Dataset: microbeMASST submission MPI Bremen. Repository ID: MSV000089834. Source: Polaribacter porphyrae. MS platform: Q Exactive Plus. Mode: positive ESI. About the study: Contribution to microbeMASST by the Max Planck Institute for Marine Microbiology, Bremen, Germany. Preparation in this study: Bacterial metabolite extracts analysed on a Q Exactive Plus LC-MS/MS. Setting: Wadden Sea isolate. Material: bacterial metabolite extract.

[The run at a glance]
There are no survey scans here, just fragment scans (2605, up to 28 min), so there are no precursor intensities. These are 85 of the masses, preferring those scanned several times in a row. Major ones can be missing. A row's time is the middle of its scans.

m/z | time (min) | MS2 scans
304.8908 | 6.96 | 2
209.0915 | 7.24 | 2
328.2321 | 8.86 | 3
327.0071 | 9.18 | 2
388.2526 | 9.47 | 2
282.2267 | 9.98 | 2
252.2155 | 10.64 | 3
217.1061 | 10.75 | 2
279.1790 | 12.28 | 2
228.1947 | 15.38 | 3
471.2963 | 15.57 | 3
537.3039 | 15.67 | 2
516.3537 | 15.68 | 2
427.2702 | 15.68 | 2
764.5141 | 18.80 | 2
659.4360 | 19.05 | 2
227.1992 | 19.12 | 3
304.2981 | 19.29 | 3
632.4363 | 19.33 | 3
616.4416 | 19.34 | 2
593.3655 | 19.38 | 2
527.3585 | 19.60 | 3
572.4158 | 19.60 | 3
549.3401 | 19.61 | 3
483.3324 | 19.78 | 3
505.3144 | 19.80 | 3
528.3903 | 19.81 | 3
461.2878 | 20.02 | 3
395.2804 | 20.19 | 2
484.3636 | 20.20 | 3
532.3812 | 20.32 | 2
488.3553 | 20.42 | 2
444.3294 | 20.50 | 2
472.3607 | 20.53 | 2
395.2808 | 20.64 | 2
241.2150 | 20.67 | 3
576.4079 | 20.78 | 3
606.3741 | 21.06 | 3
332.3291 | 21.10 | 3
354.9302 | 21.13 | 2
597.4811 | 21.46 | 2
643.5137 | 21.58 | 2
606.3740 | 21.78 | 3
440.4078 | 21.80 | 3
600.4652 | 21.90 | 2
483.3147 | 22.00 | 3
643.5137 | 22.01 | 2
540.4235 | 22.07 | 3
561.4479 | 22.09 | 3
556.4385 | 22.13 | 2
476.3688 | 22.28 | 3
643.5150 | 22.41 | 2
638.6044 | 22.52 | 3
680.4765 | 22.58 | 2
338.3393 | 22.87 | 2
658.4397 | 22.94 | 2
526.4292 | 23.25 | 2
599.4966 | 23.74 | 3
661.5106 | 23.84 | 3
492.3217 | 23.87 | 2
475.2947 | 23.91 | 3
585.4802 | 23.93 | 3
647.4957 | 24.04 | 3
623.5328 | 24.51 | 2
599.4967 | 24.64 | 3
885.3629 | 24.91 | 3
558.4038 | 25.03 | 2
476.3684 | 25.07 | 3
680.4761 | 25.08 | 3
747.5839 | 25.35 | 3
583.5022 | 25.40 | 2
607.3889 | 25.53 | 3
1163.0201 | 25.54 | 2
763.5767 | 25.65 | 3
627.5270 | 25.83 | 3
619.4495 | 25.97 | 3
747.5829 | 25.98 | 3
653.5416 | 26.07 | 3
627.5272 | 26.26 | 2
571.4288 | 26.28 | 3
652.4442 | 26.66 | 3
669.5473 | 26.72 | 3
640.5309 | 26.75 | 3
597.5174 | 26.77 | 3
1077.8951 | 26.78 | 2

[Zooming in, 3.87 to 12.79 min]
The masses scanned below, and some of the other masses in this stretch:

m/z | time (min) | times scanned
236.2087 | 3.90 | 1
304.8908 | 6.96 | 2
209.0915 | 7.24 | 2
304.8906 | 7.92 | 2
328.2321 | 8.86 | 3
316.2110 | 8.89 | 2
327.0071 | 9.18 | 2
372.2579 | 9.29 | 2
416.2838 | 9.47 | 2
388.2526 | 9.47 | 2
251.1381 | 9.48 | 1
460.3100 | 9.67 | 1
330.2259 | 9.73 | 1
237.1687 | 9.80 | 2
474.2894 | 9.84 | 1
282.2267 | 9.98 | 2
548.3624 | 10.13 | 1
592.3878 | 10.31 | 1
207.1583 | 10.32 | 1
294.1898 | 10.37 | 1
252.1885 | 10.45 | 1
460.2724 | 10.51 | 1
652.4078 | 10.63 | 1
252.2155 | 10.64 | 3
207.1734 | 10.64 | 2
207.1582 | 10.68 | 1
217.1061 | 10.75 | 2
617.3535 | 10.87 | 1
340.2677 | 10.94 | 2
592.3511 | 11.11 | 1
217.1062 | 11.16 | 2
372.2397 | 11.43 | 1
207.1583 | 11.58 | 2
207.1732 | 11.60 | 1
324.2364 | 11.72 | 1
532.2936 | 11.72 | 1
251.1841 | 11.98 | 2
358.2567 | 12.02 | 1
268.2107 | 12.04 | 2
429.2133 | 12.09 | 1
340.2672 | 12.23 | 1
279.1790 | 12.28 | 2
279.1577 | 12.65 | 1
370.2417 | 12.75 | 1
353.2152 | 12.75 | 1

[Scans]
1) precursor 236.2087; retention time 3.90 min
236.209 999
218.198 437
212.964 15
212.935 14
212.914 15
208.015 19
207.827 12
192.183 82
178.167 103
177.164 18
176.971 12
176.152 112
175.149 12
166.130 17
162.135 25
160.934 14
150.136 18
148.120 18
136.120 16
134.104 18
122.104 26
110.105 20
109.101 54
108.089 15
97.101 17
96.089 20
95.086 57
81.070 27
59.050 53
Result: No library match. Formula: undetermined. Mass differences fit H2O to 218.198.

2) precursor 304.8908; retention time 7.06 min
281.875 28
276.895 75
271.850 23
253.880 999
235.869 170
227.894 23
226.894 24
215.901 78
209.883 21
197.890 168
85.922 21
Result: Reads as inorganic or metal-containing ion. Estimated probability 0.80.

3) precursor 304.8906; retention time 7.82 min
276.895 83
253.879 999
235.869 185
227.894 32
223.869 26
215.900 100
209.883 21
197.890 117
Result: Reads as inorganic or metal-containing ion. Estimated probability 0.80.

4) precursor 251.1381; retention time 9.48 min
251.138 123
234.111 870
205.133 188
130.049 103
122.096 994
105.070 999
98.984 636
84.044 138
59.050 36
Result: C13H19N2O3+; most likely C13H18N2O3 as [M+H]+. No structure assigned. Estimated probability 0.98.
Peak assignments:
- m/z 84.044 C4H6NO+
- m/z 105.070 C8H9+
- m/z 122.096 C8H12N+
- m/z 130.049 C5H8NO3+
- m/z 205.133 C12H17N2O+ (CH2O2 lost)
- m/z 234.111 C13H16NO3+ (NH3 lost)
- m/z 251.138 C13H19N2O3+ precursor
Chance of each structure for C13H18N2O3 [M+H]+:
- 0.23 2-amino-5-oxo-5-(2-phenylethylamino)pentanoic acid, NC(CCC(=O)NCCc1ccccc1)C(=O)O (in silico)
- 0.77 other

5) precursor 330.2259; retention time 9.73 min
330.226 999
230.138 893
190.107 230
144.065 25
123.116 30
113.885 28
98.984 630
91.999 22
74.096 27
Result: Best ion formula, uncertain: C17H32NO5+. Estimated probability 0.65.
Peak assignments:
- m/z 190.107 C8H16NO4+
- m/z 230.138 C11H20NO4+
- m/z 330.226 C17H32NO5+ precursor
Chance of each structure for C17H31NO5 [M+H]+:
- 0.17 CC1(C)CC(O)CC(C)(C)N1CCOC(=O)CCCCC(=O)O (in silico)
- 0.83 other

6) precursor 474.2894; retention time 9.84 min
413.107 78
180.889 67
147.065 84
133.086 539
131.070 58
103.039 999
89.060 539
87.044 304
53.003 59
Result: C20H44NO11+; most likely C20H40O11 as [M+NH4]+. No structure assigned. Estimated probability 0.97.
Peak assignments:
- m/z 87.044 C4H7O2+
- m/z 89.060 C4H9O2+
- m/z 103.039 C4H7O3+
- m/z 131.070 C6H11O3+
- m/z 133.086 C6H13O3+
- m/z 147.065 C6H11O4+
Chance of each structure for C20H40O11 [M+NH4]+:
- 0.16 COCCOCCOCCOCCOCCOCCOCCOCCOCC(=O)OC
- 0.06 CCOC(=O)COCCOCCOCCOCCOCCOCCOCCOCCO (in silico)
- 0.03 COC(=O)CCOCCOCCOCCOCCOCCOCCOCCOCCO
- 0.75 other

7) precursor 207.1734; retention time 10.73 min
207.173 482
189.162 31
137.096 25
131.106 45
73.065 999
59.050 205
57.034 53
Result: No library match. Formula candidates: C14H23O+ 0.91. Under C14H23O+: fragments: 73.065 C4H9O+, 59.050 C3H7O+, 57.034 C3H5O+.

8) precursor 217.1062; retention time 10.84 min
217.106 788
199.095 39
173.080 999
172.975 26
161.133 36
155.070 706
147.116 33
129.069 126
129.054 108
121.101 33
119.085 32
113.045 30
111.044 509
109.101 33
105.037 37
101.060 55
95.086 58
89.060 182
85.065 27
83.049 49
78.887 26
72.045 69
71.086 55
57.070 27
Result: C10H17O5+; most likely C10H16O5 as [M+H]+. No structure assigned. Estimated probability 0.77.
Peak assignments:
- m/z 71.086 C5H11+
- m/z 83.049 C5H7O+
- m/z 89.060 C4H9O2+
- m/z 95.086 C7H11+
- m/z 101.060 C5H9O2+
- m/z 111.044 C6H7O2+
- m/z 129.054 C6H9O3+ (C4H8O2 lost)
- m/z 155.070 C8H11O3+ (C2H6O2 lost)
- m/z 173.080 C8H13O4+ (C2H4O lost)
- m/z 217.106 C10H17O5+ precursor
Chance of each structure:
- 0.29 Lactone G (AA-DEG), O=C1CCCCC(=O)OCCOCCO1 as [M+H]+
- 0.05 bis(2-hydroxyethyl) hexanedioate, O=C(CCCCC(=O)OCCO)OCCO as [M+H-H2O]+
- 0.66 other

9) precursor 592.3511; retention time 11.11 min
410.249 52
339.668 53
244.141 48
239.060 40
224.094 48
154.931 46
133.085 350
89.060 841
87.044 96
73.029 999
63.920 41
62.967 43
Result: C25H54NO14+; most likely C25H50O14 as [M+NH4]+. No structure assigned. Estimated probability 0.95.
Peak assignments:
- m/z 73.029 C3H5O2+
- m/z 87.044 C4H7O2+
- m/z 89.060 C4H9O2+
- m/z 133.085 C6H13O3+
Chance of each structure for C25H50O14 [M+NH4]+:
- 0.19 O=COCCOCCOCCOCCOCCOCCOCCOCCOCCOCCOCCOCCO (in silico)
- 0.05 COC(=O)COCCOCCOCCOCCOCCOCCOCCOCCOCCOCCOCCO
- 0.04 O=C(O)CCOCCOCCOCCOCCOCCOCCOCCOCCOCCOCCOCCO
- 0.72 other

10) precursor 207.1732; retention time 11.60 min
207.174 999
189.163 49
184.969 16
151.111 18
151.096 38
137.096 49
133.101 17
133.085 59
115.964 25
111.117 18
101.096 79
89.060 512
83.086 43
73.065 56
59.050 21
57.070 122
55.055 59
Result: C14H23O+; most likely C14H22O as [M+H]+. No structure assigned.

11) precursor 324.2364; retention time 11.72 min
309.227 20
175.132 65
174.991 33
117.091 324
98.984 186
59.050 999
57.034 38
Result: C15H34NO6+; most likely C15H30O6 as [M+NH4]+. No structure assigned. Estimated probability 0.95.
Peak assignments:
- m/z 59.050 C3H7O+
- m/z 117.091 C6H13O2+
- m/z 175.132 C9H19O3+
Chance of each structure for C15H30O6 [M+NH4]+:
- 0.07 CC(CO)OCC(C)OCC(C)OCC(C)OCC1CO1 (in silico)
- 0.04 CC(O)COC(C)COC(C)COC(C)COCC1CO1 (in silico)
- 0.89 other

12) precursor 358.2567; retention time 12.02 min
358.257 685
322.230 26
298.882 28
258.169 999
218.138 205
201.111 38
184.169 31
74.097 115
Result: C19H36NO5+; most likely C19H35NO5 as [M+H]+. No structure assigned. Estimated probability 0.92.
Peak assignments:
- m/z 74.097 C4H12N+
- m/z 218.138 C10H20NO4+
- m/z 258.169 C13H24NO4+
- m/z 358.257 C19H36NO5+ precursor
Chance of each structure for C19H35NO5 [M+H]+:
- 0.16 CCC(CC)(C(=O)OC)C(=O)OCCN1C(C)(C)CC(O)CC1(C)C
- 0.13 CCCCOC(=O)CCC(=O)OCCN1C(C)(C)CC(O)CC1(C)C (in silico)
- 0.71 other

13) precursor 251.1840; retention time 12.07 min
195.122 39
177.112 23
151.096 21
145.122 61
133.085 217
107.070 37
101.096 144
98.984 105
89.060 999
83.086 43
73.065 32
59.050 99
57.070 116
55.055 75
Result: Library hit: Tetraethyleneglycol monobutyl ether; C12H26O5; [M+H]+; CCCCOCCOCCOCCOCCO.
Peak assignments:
- m/z 55.055 C4H7+
- m/z 57.070 C4H9+
- m/z 59.050 C3H7O+
- m/z 73.065 C4H9O+
- m/z 83.086 C6H11+
- m/z 89.060 C4H9O2+
- m/z 101.096 C6H13O+
- m/z 107.070 C4H11O3+
- m/z 133.085 C6H13O3+
- m/z 145.122 C8H17O2+
- m/z 151.096 C6H15O4+
- m/z 177.112 C8H17O4+ (C4H10O lost)
- m/z 195.122 C8H19O5+ (C4H8 lost)

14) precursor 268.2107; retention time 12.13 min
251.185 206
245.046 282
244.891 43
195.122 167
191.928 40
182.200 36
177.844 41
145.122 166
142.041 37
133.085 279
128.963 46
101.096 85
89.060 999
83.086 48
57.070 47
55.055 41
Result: Likely Tetraethyleneglycol monobutyl ether, CCCCOCCOCCOCCOCCO (C12H26O5, [M+NH4]+). Estimated probability 0.88.
Peak assignments:
- m/z 55.055 C4H7+
- m/z 57.070 C4H9+
- m/z 83.086 C6H11+
- m/z 89.060 C4H9O2+
- m/z 101.096 C6H13O+
- m/z 133.085 C6H13O3+
- m/z 145.122 C8H17O2+
- m/z 195.122 C8H19O5+ (C4H11N lost)
- m/z 251.185 C12H27O5+ (NH3 lost)
Chance of each structure for C12H26O5 [M+NH4]+:
- 0.88 Tetraethyleneglycol monobutyl ether, CCCCOCCOCCOCCOCCO
- 0.12 other

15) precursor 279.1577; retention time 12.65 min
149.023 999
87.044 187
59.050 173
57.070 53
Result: C16H23O4+; most likely C16H22O4 as [M+H]+. No structure assigned. Estimated probability 0.86. Class: Benzene and substituted derivatives.
Peak assignments:
- m/z 57.070 C4H9+
- m/z 59.050 C3H7O+
- m/z 87.044 C4H7O2+
- m/z 149.023 C8H5O3+
Chance of each structure for C16H22O4 [M+H]+:
- 0.39 Dibutyl phthalate, CCCCOC(=O)c1ccccc1C(=O)OCCCC
- 0.23 Diisobutyl phthalate, CC(C)COC(=O)c1ccccc1C(=O)OCC(C)C
- 0.04 MEHP, CCCCC(CC)COC(=O)c1ccccc1C(=O)O
- 0.03 2-Methyl butyl propyl phthalate, CCCOC(=O)c1ccccc1C(=O)OCC(C)CC
- 0.31 other

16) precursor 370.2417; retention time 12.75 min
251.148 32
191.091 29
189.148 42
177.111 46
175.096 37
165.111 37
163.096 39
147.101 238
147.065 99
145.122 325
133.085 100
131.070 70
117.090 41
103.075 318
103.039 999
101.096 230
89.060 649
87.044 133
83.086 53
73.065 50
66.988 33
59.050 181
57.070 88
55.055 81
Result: C16H36NO8+; most likely C16H32O8 as [M+NH4]+. No structure assigned. Estimated probability 0.99.
Peak assignments:
- m/z 55.055 C4H7+
- m/z 57.070 C4H9+
- m/z 59.050 C3H7O+
- m/z 73.065 C4H9O+
- m/z 83.086 C6H11+
- m/z 87.044 C4H7O2+
- m/z 89.060 C4H9O2+
- m/z 101.096 C6H13O+
- m/z 103.039 C4H7O3+
- m/z 103.075 C5H11O2+
- m/z 117.090 C6H13O2+
- m/z 131.070 C6H11O3+
- m/z 133.085 C6H13O3+
- m/z 145.122 C8H17O2+
- m/z 147.065 C6H11O4+
- m/z 147.101 C7H15O3+
- m/z 177.111 C8H17O4+
- m/z 189.148 C10H21O3+
Chance of each structure for C16H32O8 [M+NH4]+:
- 0.43 CCCCOCCOCCOCCOCCOCCOCC(=O)O
- 0.57 other

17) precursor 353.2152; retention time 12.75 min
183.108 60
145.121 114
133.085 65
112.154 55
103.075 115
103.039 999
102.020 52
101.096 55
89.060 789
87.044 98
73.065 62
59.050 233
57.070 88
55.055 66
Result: Elutes with scan 16, and the two masses fit one molecule, C16H32O8, as [M+NH4]+ there and [M+H]+ here. [M+H]+ of C16H32O8; best candidate, uncertain: CCCCOCCOCCOCCOCCOCCOCC(=O)O. Estimated probability 0.53.
Peak assignments:
- m/z 55.055 C4H7+
- m/z 57.070 C4H9+
- m/z 59.050 C3H7O+
- m/z 73.065 C4H9O+
- m/z 87.044 C4H7O2+
- m/z 89.060 C4H9O2+
- m/z 101.096 C6H13O+
- m/z 103.039 C4H7O3+
- m/z 103.075 C5H11O2+
- m/z 133.085 C6H13O3+
- m/z 145.121 C8H17O2+
Chance of each structure for C16H32O8 [M+H]+:
- 0.53 CCCCOCCOCCOCCOCCOCCOCC(=O)O
- 0.47 other

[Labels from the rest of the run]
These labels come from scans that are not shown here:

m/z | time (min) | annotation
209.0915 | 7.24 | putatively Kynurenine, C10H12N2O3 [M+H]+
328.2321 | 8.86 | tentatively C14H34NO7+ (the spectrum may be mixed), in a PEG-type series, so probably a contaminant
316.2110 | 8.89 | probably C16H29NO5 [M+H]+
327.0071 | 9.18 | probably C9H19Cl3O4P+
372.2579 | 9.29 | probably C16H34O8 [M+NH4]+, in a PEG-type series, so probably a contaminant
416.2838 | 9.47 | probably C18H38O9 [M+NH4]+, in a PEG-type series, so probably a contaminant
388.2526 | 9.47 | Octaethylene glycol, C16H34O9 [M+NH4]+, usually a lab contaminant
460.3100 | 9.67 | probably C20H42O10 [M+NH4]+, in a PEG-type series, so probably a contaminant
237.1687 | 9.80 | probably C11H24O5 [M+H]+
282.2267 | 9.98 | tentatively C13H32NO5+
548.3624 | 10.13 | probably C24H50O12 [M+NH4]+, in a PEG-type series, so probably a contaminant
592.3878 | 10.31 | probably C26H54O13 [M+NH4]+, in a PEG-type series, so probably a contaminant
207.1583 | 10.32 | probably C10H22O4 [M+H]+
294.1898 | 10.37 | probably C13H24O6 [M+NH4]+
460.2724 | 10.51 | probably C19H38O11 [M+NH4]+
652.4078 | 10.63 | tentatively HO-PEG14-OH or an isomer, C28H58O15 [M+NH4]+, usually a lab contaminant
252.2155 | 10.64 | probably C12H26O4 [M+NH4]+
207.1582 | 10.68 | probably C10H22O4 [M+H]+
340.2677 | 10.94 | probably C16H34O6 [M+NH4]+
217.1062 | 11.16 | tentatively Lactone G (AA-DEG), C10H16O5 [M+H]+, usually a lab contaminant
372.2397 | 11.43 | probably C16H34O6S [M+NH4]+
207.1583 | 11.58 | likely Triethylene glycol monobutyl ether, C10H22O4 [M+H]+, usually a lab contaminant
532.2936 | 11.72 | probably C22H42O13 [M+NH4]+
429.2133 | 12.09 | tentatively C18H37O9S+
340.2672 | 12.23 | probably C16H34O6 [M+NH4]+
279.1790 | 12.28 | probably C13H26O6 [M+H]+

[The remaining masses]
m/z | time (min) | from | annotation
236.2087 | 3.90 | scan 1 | not assigned
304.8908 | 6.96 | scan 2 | probably an inorganic or metal-containing ion
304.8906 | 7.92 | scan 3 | probably an inorganic or metal-containing ion
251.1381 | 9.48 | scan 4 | probably C13H18N2O3 [M+H]+
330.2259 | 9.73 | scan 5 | tentatively C17H32NO5+
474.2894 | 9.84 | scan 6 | probably C20H40O11 [M+NH4]+
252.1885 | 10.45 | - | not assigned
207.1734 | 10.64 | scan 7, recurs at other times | not assigned (perhaps background, or a peak's tail)
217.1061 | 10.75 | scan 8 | probably C10H16O5 [M+H]+
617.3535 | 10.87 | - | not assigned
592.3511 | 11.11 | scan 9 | probably C25H50O14 [M+NH4]+
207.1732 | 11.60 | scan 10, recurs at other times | probably C14H22O [M+H]+ (perhaps background, or a peak's tail)
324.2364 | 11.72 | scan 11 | probably C15H30O6 [M+NH4]+
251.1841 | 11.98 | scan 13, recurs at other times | putatively Tetraethyleneglycol monobutyl ether, C12H26O5 [M+H]+, usually a lab contaminant (perhaps background, or a peak's tail)
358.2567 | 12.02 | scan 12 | probably C19H35NO5 [M+H]+
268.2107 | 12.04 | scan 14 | likely Tetraethyleneglycol monobutyl ether, C12H26O5 [M+NH4]+, usually a lab contaminant
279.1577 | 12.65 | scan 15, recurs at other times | probably C16H22O4 [M+H]+ (perhaps background, or a peak's tail)
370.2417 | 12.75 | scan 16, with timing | probably [M+NH4]+ of the molecule that gives 353.2152 (tentatively CCCCOCCOCCOCCOCCOCCOCC(=O)O), usually a lab contaminant
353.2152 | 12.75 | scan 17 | tentatively CCCCOCCOCCOCCOCCOCCOCC(=O)O, C16H32O8 [M+H]+, usually a lab contaminant

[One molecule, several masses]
- At 12.75 min, 2 masses probably come from one molecule, tentatively CCCCOCCOCCOCCOCCOCCOCC(=O)O (C16H32O8), usually a lab contaminant: 353.2152 [M+H]+ and 370.2417 [M+NH4]+.